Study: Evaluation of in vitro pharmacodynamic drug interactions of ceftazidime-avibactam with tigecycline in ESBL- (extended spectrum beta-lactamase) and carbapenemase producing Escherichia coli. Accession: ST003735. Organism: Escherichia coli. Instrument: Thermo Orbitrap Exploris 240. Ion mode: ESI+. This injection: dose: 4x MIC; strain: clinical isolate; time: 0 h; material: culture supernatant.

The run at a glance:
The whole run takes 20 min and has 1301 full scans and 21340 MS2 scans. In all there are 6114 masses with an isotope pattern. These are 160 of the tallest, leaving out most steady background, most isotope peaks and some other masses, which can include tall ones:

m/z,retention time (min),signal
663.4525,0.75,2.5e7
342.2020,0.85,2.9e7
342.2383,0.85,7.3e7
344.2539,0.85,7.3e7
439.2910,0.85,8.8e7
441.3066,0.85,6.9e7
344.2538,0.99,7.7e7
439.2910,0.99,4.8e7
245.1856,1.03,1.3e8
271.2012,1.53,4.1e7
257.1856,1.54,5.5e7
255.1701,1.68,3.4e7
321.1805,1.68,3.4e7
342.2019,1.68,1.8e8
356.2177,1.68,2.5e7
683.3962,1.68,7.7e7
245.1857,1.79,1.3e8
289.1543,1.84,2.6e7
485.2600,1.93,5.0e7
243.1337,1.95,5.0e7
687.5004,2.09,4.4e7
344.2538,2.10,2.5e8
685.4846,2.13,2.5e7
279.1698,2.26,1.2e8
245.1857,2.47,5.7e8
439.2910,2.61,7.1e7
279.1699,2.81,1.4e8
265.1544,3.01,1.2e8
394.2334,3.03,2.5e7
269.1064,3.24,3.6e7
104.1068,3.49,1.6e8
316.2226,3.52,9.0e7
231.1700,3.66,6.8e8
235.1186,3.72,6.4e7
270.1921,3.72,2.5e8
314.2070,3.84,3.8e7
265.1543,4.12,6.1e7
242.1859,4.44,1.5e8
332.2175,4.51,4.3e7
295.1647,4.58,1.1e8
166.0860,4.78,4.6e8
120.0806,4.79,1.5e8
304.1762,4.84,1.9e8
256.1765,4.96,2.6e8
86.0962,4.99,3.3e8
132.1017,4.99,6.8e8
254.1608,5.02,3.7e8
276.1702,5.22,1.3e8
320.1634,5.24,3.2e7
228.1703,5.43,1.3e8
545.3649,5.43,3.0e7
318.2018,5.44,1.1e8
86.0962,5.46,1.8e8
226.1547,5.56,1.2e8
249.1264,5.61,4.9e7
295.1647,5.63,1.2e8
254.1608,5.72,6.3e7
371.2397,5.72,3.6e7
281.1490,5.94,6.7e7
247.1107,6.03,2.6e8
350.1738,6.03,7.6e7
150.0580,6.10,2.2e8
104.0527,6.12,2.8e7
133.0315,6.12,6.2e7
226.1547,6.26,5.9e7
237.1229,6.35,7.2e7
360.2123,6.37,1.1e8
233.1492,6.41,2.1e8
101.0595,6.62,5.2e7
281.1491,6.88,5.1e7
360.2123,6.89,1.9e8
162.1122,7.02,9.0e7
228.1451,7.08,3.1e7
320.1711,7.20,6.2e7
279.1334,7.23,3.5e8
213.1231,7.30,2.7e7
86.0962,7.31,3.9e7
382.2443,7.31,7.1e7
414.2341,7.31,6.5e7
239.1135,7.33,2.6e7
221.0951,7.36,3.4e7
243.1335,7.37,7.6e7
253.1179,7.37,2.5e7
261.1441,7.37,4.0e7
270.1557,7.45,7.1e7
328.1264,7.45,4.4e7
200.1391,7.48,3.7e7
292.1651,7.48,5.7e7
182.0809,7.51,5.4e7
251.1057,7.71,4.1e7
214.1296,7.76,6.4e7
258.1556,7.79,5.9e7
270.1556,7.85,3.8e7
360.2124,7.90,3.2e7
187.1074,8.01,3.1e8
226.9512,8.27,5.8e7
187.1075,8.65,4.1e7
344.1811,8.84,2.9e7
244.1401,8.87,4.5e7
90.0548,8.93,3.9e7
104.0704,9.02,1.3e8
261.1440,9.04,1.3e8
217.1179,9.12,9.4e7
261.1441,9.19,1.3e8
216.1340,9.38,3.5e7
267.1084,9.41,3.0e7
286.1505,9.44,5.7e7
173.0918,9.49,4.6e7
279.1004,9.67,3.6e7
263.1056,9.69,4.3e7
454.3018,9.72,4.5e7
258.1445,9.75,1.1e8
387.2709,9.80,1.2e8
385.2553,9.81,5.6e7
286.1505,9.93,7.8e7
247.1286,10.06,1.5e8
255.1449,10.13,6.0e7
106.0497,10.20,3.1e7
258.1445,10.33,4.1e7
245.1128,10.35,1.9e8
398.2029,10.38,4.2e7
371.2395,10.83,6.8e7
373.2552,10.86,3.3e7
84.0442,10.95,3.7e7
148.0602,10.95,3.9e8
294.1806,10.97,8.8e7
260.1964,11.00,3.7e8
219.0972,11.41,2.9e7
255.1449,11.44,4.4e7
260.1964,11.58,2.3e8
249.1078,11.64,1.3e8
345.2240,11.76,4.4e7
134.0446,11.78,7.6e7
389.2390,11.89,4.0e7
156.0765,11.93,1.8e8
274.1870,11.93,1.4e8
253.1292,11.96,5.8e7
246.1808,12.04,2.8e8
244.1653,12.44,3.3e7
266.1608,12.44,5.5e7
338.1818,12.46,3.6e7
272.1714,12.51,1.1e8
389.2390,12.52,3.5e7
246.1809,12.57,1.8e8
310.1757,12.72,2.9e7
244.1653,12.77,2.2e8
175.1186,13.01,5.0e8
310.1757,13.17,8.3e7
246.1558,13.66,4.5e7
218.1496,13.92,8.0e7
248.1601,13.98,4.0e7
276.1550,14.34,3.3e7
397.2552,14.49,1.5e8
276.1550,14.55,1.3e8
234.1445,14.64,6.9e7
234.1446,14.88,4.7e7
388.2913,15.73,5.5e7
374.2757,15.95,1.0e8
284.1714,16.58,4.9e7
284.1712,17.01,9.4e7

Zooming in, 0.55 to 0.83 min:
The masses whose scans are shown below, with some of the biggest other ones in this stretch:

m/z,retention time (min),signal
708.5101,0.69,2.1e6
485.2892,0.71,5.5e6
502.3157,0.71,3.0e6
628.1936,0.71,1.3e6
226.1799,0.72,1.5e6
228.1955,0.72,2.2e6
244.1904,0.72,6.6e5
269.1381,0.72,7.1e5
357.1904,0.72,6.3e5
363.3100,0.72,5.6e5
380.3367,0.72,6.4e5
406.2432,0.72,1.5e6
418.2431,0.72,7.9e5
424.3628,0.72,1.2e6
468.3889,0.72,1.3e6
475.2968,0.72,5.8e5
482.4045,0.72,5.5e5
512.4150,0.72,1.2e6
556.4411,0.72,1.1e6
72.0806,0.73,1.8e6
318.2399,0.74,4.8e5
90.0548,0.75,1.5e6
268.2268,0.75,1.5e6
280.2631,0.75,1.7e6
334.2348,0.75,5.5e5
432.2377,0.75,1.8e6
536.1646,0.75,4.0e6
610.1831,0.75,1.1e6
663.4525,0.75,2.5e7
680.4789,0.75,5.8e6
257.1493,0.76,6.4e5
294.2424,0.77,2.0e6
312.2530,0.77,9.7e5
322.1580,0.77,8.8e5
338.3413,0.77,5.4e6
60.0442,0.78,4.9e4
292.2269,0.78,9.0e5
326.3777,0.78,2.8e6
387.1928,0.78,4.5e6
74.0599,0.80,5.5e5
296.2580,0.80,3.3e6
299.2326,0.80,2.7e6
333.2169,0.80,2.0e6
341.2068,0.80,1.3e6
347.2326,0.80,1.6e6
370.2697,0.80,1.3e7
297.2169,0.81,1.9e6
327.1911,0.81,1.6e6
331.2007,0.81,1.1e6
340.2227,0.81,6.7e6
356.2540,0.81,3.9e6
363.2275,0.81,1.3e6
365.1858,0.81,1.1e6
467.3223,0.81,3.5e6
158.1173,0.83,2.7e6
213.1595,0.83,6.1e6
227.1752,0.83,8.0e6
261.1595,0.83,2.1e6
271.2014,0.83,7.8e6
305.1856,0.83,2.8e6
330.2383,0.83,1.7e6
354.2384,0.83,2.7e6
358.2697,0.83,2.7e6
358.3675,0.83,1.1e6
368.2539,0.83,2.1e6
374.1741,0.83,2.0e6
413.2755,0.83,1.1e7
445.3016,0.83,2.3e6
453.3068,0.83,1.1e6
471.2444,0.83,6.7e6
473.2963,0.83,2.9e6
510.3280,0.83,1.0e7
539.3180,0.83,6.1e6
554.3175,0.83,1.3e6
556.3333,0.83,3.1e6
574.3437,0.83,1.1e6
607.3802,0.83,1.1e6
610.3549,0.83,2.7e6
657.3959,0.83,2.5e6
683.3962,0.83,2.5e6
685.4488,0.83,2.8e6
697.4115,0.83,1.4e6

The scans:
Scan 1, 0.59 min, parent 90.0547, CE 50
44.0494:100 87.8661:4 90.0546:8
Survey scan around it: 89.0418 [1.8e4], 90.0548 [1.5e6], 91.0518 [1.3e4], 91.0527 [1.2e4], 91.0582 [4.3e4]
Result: C3H8NO2+; most likely C3H7NO2 as [M+H]+. No structure assigned. This scan alone may not settle the call. (p = 0.71).
Possible structures for C3H7NO2 [M+H]+ (probability): 31% Alanine, CC(N)C(=O)O; 69% not listed
Peak formulas, by exact mass: m/z 44.0494 C2H6N+ (CH2O2 lost); m/z 90.0546 C3H8NO2+ precursor

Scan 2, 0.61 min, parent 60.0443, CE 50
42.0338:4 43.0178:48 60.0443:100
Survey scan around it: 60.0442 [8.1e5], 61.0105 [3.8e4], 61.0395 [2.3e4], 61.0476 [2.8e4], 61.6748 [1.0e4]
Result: The ion is C2H6NO+. (p = 1.00).
Peak formulas, by exact mass: m/z 42.0338 C2H4N+ (H2O lost); m/z 43.0178 C2H3O+ (NH3 lost); m/z 60.0443 C2H6NO+ precursor

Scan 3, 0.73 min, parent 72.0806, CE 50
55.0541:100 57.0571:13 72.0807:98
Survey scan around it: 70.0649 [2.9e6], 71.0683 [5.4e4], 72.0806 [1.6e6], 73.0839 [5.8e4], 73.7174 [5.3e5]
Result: The ion is C4H10N+. Possibly formed in the source. (p = 1.00).
Peak formulas, by exact mass: m/z 55.0541 C4H7+ (NH3 lost); m/z 72.0807 C4H10N+ precursor

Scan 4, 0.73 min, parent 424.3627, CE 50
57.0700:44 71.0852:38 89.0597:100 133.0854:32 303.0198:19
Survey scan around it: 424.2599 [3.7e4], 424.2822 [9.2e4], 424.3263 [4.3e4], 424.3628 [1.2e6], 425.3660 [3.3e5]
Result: [M+NH4]+ of C22H46O6; a weak lead is Laureth-5, CCCCCCCCCCCCOCCOCCOCCOCCOCCO or something close to it. (p = 0.59).
Peak formulas, by exact mass: m/z 57.0700 C4H9+; m/z 71.0852 C5H11+

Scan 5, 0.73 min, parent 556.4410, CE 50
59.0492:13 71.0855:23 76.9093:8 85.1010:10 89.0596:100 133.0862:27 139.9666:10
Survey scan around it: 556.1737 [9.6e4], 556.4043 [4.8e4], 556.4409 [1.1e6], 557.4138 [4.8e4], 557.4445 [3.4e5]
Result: [M+NH4]+ of C28H58O9; probably Octaethylene glycol monododecyl ether, CCCCCCCCCCCCOCCOCCOCCOCCOCCOCCOCCOCCO or a near isomer. (p = 0.71). Class: Organooxygen compounds.
Peak formulas, by exact mass: m/z 59.0492 C3H7O+; m/z 71.0855 C5H11+; m/z 85.1010 C6H13+; m/z 89.0596 C4H9O2+; m/z 133.0862 C6H13O3+

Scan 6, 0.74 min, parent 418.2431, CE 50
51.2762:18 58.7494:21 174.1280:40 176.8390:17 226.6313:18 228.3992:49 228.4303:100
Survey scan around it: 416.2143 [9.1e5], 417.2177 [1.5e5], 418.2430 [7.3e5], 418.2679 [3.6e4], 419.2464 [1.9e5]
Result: Best ion formula, uncertain: C20H36NO8+. This scan alone may not settle the call. Some main peaks are unassigned, so the spectrum may be mixed.

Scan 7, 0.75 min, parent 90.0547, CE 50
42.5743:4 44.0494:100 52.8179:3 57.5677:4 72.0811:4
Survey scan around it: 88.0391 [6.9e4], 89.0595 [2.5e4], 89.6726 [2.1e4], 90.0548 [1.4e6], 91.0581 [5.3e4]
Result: Tentatively Alanine, CC(N)C(=O)O (C3H7NO2, [M+H]+). (p = 0.51).
Possible structures for C3H7NO2 [M+H]+ (probability): 51% Alanine, CC(N)C(=O)O; 13% Sarcosine, CNCC(=O)O; 36% not listed
Peak formulas, by exact mass: m/z 44.0494 C2H6N+ (CH2O2 lost)

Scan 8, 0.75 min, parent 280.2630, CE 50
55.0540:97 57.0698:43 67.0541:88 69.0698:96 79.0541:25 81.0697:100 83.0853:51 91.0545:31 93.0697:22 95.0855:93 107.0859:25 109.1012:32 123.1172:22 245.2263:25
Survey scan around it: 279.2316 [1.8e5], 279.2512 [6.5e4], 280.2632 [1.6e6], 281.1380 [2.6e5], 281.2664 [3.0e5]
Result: Tentatively the lipid FA 18:2 amide (C18H33NO, [M+H]+). (p = 0.64).
Peak formulas, by exact mass: m/z 55.0540 C4H7+; m/z 57.0698 C4H9+; m/z 67.0541 C5H7+; m/z 69.0698 C5H9+; m/z 79.0541 C6H7+; m/z 81.0697 C6H9+ (C12H25NO lost); m/z 83.0853 C6H11+ (C12H23NO lost); m/z 91.0545 C7H7+; m/z 93.0697 C7H9+ (C11H25NO lost); m/z 95.0855 C7H11+ (C11H23NO lost); m/z 107.0859 C8H11+ (C10H23NO lost); m/z 109.1012 C8H13+ (C10H21NO lost); m/z 123.1172 C9H15+ (C9H19NO lost); m/z 245.2263 C18H29+ (H2O + NH3 lost)

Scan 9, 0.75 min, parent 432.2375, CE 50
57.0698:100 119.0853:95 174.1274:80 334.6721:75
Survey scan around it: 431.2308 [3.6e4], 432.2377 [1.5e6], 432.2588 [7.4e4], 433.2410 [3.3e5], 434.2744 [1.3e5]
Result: Best ion formula, uncertain: C24H34NO6+. (p = 0.51).
Peak formulas, by exact mass: m/z 57.0698 C4H9+; m/z 119.0853 C9H11+; m/z 174.1274 C12H16N+

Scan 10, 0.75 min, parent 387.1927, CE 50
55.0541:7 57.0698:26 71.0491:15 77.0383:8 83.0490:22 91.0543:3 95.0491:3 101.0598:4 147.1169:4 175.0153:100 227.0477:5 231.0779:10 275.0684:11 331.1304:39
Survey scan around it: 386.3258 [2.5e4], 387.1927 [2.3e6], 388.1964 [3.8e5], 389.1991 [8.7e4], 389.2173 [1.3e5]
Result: Formula candidates: C19H32O6P+, score 0.61. Top candidate: [M+H]+ of C19H31O6P. Under C19H32O6P+: assigned product ions: 331.1304 C15H24O6P+, 275.0684 C11H16O6P+, 231.0779 C10H16O4P+, 175.0153 C6H8O4P+, 101.0598 C5H9O2+, 83.0490 C5H7O+, 77.0383 C6H5+, 71.0491 C4H7O+, 57.0698 C4H9+, 55.0541 C4H7+. Precursor loses C4H8 to 331.1304.

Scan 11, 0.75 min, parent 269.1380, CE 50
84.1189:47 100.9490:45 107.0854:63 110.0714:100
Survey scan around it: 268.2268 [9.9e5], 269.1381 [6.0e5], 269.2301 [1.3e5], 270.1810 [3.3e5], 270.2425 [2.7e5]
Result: The ion is C14H21O5+. This scan alone may not settle the call.

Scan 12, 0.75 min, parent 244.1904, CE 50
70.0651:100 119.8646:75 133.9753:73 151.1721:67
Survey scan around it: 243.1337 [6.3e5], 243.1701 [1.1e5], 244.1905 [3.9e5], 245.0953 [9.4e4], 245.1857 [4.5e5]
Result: The ion is C13H26NO3+. Some main peaks are unassigned, so the spectrum may be mixed.

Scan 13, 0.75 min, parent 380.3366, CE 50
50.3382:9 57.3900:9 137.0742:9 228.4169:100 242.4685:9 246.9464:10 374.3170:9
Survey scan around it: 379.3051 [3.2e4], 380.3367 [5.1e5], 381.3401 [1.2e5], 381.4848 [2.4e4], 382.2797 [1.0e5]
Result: Best ion formula, uncertain: C20H46NO5+. This scan alone may not settle the call. Some main peaks are unassigned, so the spectrum may be mixed.

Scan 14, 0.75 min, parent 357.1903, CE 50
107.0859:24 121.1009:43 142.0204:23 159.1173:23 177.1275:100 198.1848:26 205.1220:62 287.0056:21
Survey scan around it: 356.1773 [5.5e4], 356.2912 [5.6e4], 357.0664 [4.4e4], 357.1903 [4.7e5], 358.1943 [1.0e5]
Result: Best ion formula, uncertain: C18H29O7+. (p = 0.52).
Possible structures for C18H30O8 [M+H-H2O]+ (probability): 14% CC1(O)CCC2C1C=CC(O)CC2(C)OC1OC(CO)C(O)C(O)C1O; 86% not listed
Peak formulas, by exact mass: m/z 107.0859 C8H11+; m/z 121.1009 C9H13+; m/z 159.1173 C12H15+ (C6H14O7 lost); m/z 177.1275 C12H17O+ (C6H12O6 lost); m/z 205.1220 C13H17O2+ (C5H12O5 lost)

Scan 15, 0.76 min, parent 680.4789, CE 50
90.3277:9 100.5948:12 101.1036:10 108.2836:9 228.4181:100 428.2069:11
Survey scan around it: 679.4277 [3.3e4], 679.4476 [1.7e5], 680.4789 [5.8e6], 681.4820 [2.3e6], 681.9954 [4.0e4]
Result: Best ion formula, uncertain: C42H67NO4P+. This scan alone may not settle the call. Some main peaks are unassigned, so the spectrum may be mixed.

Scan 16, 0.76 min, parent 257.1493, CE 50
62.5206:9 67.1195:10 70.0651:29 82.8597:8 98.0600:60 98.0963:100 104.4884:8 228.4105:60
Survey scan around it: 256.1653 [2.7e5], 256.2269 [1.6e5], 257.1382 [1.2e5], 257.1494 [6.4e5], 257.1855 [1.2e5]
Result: The ion is C12H21N2O4+. (p = 0.90).
Peak formulas, by exact mass: m/z 70.0651 C4H8N+ (C8H13NO4 lost); m/z 98.0600 C5H8NO+ (C7H13NO3 lost); m/z 98.0963 C6H12N+ (C6H9NO4 lost)

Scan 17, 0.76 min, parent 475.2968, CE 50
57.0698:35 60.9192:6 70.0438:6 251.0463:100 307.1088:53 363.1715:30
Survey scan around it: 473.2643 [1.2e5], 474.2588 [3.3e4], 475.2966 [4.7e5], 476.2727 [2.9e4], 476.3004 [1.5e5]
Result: Tentatively bis(2,4-ditert-butylphenyl) hydrogen phosphate, CC(C)(C)c1ccc(OP(=O)(O)Oc2ccc(C(C)(C)C)cc2C(C)(C)C)c(C(C)(C)C)c1 (C28H43O4P, [M+H]+). (p = 0.55). Class: Organic phosphoric acids and derivatives.
Possible structures for C28H43O4P [M+H]+ (probability): 55% bis(2,4-ditert-butylphenyl) hydrogen phosphate, CC(C)(C)c1ccc(OP(=O)(O)Oc2ccc(C(C)(C)C)cc2C(C)(C)C)c(C(C)(C)C)c1; 45% not listed
Peak formulas, by exact mass: m/z 57.0698 C4H9+; m/z 251.0463 C12H12O4P+; m/z 307.1088 C16H20O4P+ (C12H24 lost); m/z 363.1715 C20H28O4P+ (C8H16 lost)

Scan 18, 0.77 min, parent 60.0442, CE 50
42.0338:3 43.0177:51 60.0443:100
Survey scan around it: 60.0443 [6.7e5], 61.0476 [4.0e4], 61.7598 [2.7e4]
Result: The ion is C2H6NO+. (p = 1.00).
Peak formulas, by exact mass: m/z 42.0338 C2H4N+ (H2O lost); m/z 43.0177 C2H3O+ (NH3 lost); m/z 60.0443 C2H6NO+ precursor

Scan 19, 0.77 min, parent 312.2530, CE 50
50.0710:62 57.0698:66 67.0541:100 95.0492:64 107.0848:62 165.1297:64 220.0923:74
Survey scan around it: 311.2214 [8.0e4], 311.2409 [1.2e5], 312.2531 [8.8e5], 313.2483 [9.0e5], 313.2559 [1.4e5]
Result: Best ion formula, uncertain: C18H34NO3+. (p = 0.88).
Peak formulas, by exact mass: m/z 57.0698 C4H9+; m/z 67.0541 C5H7+; m/z 95.0492 C6H7O+; m/z 107.0848 C8H11+

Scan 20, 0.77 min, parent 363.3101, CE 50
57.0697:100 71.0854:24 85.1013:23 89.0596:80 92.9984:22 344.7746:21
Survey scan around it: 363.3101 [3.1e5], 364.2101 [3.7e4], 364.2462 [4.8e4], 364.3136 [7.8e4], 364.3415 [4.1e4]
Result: [M+H]+ of C20H42O5; probably 3,6,9,12-Tetraoxatetracosan-1-ol, CCCCCCCCCCCCOCCOCCOCCOCCO or a near isomer. (p = 0.86). Class: Organooxygen compounds.
Peak formulas, by exact mass: m/z 57.0697 C4H9+; m/z 71.0854 C5H11+; m/z 85.1013 C6H13+

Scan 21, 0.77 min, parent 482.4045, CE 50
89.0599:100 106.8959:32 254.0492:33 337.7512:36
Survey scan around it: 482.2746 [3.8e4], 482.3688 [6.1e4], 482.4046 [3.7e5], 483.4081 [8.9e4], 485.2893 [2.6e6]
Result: The ion is C25H56NO7+. This scan alone may not settle the call. Some main peaks are unassigned, so the spectrum may be mixed.

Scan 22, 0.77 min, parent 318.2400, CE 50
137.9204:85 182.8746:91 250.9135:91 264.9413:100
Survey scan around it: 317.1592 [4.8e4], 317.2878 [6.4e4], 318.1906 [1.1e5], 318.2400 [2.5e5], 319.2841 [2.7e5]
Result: The ion is C18H33NNaO2+. Another ion of the same compound would help confirm this. Some main peaks are unassigned, so the spectrum may be mixed.

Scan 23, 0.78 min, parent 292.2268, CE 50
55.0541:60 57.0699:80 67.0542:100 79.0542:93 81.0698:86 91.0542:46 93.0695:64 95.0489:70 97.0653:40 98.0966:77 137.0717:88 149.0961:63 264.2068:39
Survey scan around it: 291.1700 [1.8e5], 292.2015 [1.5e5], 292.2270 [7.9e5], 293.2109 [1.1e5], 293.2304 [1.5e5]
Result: Best ion formula, uncertain: C18H30NO2+. (p = 0.81).
Peak formulas, by exact mass: m/z 55.0541 C4H7+; m/z 57.0699 C4H9+; m/z 67.0542 C5H7+; m/z 79.0542 C6H7+; m/z 81.0698 C6H9+; m/z 91.0542 C7H7+; m/z 93.0695 C7H9+ (C11H21NO2 lost); m/z 95.0489 C6H7O+ (C12H23NO lost); m/z 97.0653 C6H9O+ (C12H21NO lost); m/z 98.0966 C6H12N+ (C12H18O2 lost); m/z 149.0961 C10H13O+ (C8H17NO lost)

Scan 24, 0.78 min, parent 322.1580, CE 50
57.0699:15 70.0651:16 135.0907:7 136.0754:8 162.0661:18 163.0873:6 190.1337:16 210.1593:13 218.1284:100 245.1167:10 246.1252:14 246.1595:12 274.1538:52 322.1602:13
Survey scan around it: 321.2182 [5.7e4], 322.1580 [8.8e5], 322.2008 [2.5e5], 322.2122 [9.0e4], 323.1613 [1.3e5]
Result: Precursor loses CH4S to 274.1538. By mass alone: 136.0754 C8H10NO+, 70.0651 C4H8N+, 57.0699 C4H9+. Commonly read as 70.0651 (proline immonium), though other structures fit.

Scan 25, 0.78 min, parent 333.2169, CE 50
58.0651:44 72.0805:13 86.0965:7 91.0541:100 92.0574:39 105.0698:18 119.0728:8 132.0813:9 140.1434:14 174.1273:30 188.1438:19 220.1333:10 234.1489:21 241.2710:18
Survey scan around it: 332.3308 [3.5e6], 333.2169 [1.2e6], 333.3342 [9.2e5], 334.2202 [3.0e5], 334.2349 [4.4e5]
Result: Best ion formula, uncertain: C19H29N2O3+. (p = 0.76).
Peak formulas, by exact mass: m/z 58.0651 C3H8N+; m/z 72.0805 C4H10N+; m/z 86.0965 C5H12N+; m/z 91.0541 C7H7+; m/z 105.0698 C8H9+; m/z 132.0813 C9H10N+; m/z 140.1434 C9H18N+ (C10H11NO3 lost); m/z 174.1273 C12H16N+ (C7H13NO3 lost); m/z 188.1438 C13H18N+ (C6H11NO3 lost); m/z 220.1333 C13H18NO2+ (C6H11NO lost); m/z 234.1489 C14H20NO2+ (C5H9NO lost)

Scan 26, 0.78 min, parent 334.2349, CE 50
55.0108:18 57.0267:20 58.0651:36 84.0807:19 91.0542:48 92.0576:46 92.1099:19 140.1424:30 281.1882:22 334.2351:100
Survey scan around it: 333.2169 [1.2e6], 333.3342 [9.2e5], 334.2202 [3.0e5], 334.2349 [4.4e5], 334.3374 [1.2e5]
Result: Best ion formula, uncertain: C18H33NNaO3+. Another ion of the same compound would help confirm this. (p = 0.86) The spectrum may be mixed.
Peak formulas, by exact mass: m/z 58.0651 C3H8N+; m/z 84.0807 C5H10N+; m/z 91.0542 C7H7+; m/z 140.1424 C9H18N+ (C9H15NaO3 lost); m/z 334.2351 C18H33NNaO3+ precursor

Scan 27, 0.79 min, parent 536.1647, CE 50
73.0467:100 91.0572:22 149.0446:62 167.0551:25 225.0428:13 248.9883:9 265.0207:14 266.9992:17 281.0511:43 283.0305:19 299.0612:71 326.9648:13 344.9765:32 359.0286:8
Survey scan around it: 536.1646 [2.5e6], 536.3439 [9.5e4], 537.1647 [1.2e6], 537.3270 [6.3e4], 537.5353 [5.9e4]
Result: By mass alone: 149.0446 C5H9O5+.

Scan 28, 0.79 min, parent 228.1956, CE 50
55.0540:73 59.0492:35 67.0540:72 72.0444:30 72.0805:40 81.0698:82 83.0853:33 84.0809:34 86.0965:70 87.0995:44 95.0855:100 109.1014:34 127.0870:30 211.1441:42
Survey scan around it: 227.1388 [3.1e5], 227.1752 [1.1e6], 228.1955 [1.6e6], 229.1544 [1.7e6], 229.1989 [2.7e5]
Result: C13H26NO2+; most likely C13H25NO2 as [M+H]+. No structure assigned. (p = 0.88).
Possible structures for C13H25NO2 [M+H]+ (probability): 29% 13-aminotridec-8-enoic acid, NCCCCC=CCCCCCCC(=O)O; 4% 2-aminotridec-12-enoic acid, C=CCCCCCCCCCC(N)C(=O)O; 3% 12-oxotridecanamide, CC(=O)CCCCCCCCCCC(N)=O; 64% not listed
Peak formulas, by exact mass: m/z 55.0540 C4H7+ (C9H19NO2 lost); m/z 59.0492 C3H7O+ (C10H19NO lost); m/z 67.0540 C5H7+ (C8H19NO2 lost); m/z 72.0444 C3H6NO+ (C10H20O lost); m/z 72.0805 C4H10N+ (C9H16O2 lost); m/z 81.0698 C6H9+ (C7H17NO2 lost); m/z 83.0853 C6H11+ (C7H15NO2 lost); m/z 84.0809 C5H10N+ (C8H16O2 lost); m/z 86.0965 C5H12N+ (C8H14O2 lost); m/z 95.0855 C7H11+ (C6H15NO2 lost); m/z 109.1014 C8H13+ (C5H13NO2 lost)

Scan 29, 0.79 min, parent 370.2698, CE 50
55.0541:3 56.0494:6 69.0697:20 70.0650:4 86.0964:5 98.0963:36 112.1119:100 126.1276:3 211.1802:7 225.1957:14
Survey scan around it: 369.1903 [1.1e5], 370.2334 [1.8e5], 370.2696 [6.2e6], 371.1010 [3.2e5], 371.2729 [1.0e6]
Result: C19H36N3O4+; most likely C19H35N3O4 as [M+H]+. No structure assigned. (p = 0.89).
Peak formulas, by exact mass: m/z 56.0494 C3H6N+; m/z 69.0697 C5H9+; m/z 70.0650 C4H8N+; m/z 86.0964 C5H12N+; m/z 98.0963 C6H12N+; m/z 112.1119 C7H14N+; m/z 211.1802 C12H23N2O+ (C7H13NO3 lost); m/z 225.1957 C13H25N2O+ (C6H11NO3 lost)

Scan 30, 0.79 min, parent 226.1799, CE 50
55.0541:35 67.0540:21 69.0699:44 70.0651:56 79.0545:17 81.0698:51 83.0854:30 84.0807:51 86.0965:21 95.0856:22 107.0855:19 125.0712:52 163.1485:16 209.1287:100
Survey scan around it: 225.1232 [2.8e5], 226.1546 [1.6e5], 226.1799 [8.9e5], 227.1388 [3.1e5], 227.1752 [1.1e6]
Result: Best ion formula, uncertain: C13H24NO2+. (p = 0.65).
Peak formulas, by exact mass: m/z 55.0541 C4H7+ (C9H17NO2 lost); m/z 67.0540 C5H7+ (C8H17NO2 lost); m/z 69.0699 C5H9+ (C8H15NO2 lost); m/z 70.0651 C4H8N+ (C9H16O2 lost); m/z 79.0545 C6H7+ (C7H17NO2 lost); m/z 81.0698 C6H9+ (C7H15NO2 lost); m/z 83.0854 C6H11+ (C7H13NO2 lost); m/z 84.0807 C5H10N+ (C8H14O2 lost); m/z 86.0965 C5H12N+ (C8H12O2 lost); m/z 95.0856 C7H11+ (C6H13NO2 lost); m/z 107.0855 C8H11+ (C5H13NO2 lost); m/z 163.1485 C12H19+ (CH5NO2 lost)

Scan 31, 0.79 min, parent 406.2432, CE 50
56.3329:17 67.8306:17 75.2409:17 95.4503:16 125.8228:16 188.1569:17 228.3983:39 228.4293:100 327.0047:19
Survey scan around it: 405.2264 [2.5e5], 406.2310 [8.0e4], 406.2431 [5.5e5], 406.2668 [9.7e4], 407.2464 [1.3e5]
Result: Best ion formula, uncertain: C19H36NO8+. This scan alone may not settle the call. Some main peaks are unassigned, so the spectrum may be mixed.

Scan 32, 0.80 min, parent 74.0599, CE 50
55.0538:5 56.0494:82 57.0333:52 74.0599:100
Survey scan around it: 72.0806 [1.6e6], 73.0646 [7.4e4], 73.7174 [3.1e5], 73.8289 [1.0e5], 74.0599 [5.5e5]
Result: C3H8NO+; most likely C3H7NO as [M+H]+. No structure assigned. (p = 0.89).
Possible structures for C3H7NO [M+H]+ (probability): 39% Aminoacetone, CC(=O)CN; 9% Propanamide, CCC(N)=O; 3% 2-aminoprop-2-en-1-ol, C=C(N)CO; 49% not listed
Peak formulas, by exact mass: m/z 56.0494 C3H6N+ (H2O lost); m/z 57.0333 C3H5O+ (NH3 lost); m/z 74.0599 C3H8NO+ precursor

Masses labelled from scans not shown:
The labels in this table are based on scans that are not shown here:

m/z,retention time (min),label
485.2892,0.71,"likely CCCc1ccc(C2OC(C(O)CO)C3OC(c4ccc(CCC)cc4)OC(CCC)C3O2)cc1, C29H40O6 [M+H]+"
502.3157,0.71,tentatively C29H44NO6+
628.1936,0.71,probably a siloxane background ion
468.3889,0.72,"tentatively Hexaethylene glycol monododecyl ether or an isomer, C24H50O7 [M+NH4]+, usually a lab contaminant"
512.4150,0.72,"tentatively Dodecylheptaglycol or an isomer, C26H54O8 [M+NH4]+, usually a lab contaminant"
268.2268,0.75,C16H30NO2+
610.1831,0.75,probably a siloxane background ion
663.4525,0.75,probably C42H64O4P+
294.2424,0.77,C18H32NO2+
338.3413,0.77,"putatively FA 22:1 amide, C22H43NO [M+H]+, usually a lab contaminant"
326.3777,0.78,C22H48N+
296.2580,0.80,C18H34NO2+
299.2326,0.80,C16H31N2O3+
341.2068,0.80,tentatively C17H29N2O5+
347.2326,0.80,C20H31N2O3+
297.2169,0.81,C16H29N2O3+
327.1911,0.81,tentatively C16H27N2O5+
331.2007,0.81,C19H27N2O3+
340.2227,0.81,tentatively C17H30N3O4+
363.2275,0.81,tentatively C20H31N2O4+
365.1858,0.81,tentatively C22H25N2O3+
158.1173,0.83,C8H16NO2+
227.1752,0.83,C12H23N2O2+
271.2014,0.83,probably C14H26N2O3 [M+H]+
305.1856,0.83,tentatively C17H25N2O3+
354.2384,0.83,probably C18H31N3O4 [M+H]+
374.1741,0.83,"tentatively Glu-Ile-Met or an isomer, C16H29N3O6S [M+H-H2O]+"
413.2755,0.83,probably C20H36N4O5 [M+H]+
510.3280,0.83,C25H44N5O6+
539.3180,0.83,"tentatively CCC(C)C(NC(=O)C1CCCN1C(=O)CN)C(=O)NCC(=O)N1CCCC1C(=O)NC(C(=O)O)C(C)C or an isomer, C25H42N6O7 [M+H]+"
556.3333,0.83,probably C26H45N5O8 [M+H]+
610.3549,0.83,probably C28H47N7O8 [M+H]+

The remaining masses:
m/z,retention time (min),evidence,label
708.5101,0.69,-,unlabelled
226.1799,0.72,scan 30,tentatively C13H24NO2+
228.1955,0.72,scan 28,probably C13H25NO2 [M+H]+
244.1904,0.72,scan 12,probably C13H26NO3+ (the spectrum may be mixed)
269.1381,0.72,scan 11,probably C14H21O5+
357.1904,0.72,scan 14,tentatively C18H29O7+
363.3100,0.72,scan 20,"likely 3,6,9,12-Tetraoxatetracosan-1-ol or an isomer, C20H42O5 [M+H]+, usually a lab contaminant"
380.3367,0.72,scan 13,tentatively C20H46NO5+ (the spectrum may be mixed)
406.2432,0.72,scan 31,tentatively C19H36NO8+ (the spectrum may be mixed)
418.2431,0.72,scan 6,tentatively C20H36NO8+ (the spectrum may be mixed)
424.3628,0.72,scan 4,"tentatively Laureth-5 or an isomer, C22H46O6 [M+NH4]+, usually a lab contaminant"
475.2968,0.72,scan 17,"tentatively bis(2,4-ditert-butylphenyl) hydrogen phosphate, C28H43O4P [M+H]+, usually a lab contaminant"
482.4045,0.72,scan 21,probably C25H56NO7+ (the spectrum may be mixed)
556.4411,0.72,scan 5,"likely Octaethylene glycol monododecyl ether or an isomer, C28H58O9 [M+NH4]+, usually a lab contaminant"
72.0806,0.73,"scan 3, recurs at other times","C4H10N+ (perhaps background, or a peak's tail)"
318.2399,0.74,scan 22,probably C18H33NNaO2+ (the spectrum may be mixed)
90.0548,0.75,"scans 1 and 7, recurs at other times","tentatively Alanine, C3H7NO2 [M+H]+ (perhaps background, or a peak's tail)"
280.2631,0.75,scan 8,"tentatively FA 18:2 amide, C18H33NO [M+H]+"
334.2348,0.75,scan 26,tentatively C18H33NNaO3+ (the spectrum may be mixed)
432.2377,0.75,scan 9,tentatively C24H34NO6+
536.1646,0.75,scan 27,unlabelled
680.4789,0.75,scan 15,tentatively C42H67NO4P+ (the spectrum may be mixed)
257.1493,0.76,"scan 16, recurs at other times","C12H21N2O4+ (perhaps background, or a peak's tail)"
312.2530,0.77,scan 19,tentatively C18H34NO3+
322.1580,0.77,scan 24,unlabelled
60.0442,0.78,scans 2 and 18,C2H6NO+
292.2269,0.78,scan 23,tentatively C18H30NO2+
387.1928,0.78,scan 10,unlabelled
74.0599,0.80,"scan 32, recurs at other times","probably C3H7NO [M+H]+ (perhaps background, or a peak's tail)"
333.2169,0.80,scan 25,tentatively C19H29N2O3+
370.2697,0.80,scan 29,probably C19H35N3O4 [M+H]+
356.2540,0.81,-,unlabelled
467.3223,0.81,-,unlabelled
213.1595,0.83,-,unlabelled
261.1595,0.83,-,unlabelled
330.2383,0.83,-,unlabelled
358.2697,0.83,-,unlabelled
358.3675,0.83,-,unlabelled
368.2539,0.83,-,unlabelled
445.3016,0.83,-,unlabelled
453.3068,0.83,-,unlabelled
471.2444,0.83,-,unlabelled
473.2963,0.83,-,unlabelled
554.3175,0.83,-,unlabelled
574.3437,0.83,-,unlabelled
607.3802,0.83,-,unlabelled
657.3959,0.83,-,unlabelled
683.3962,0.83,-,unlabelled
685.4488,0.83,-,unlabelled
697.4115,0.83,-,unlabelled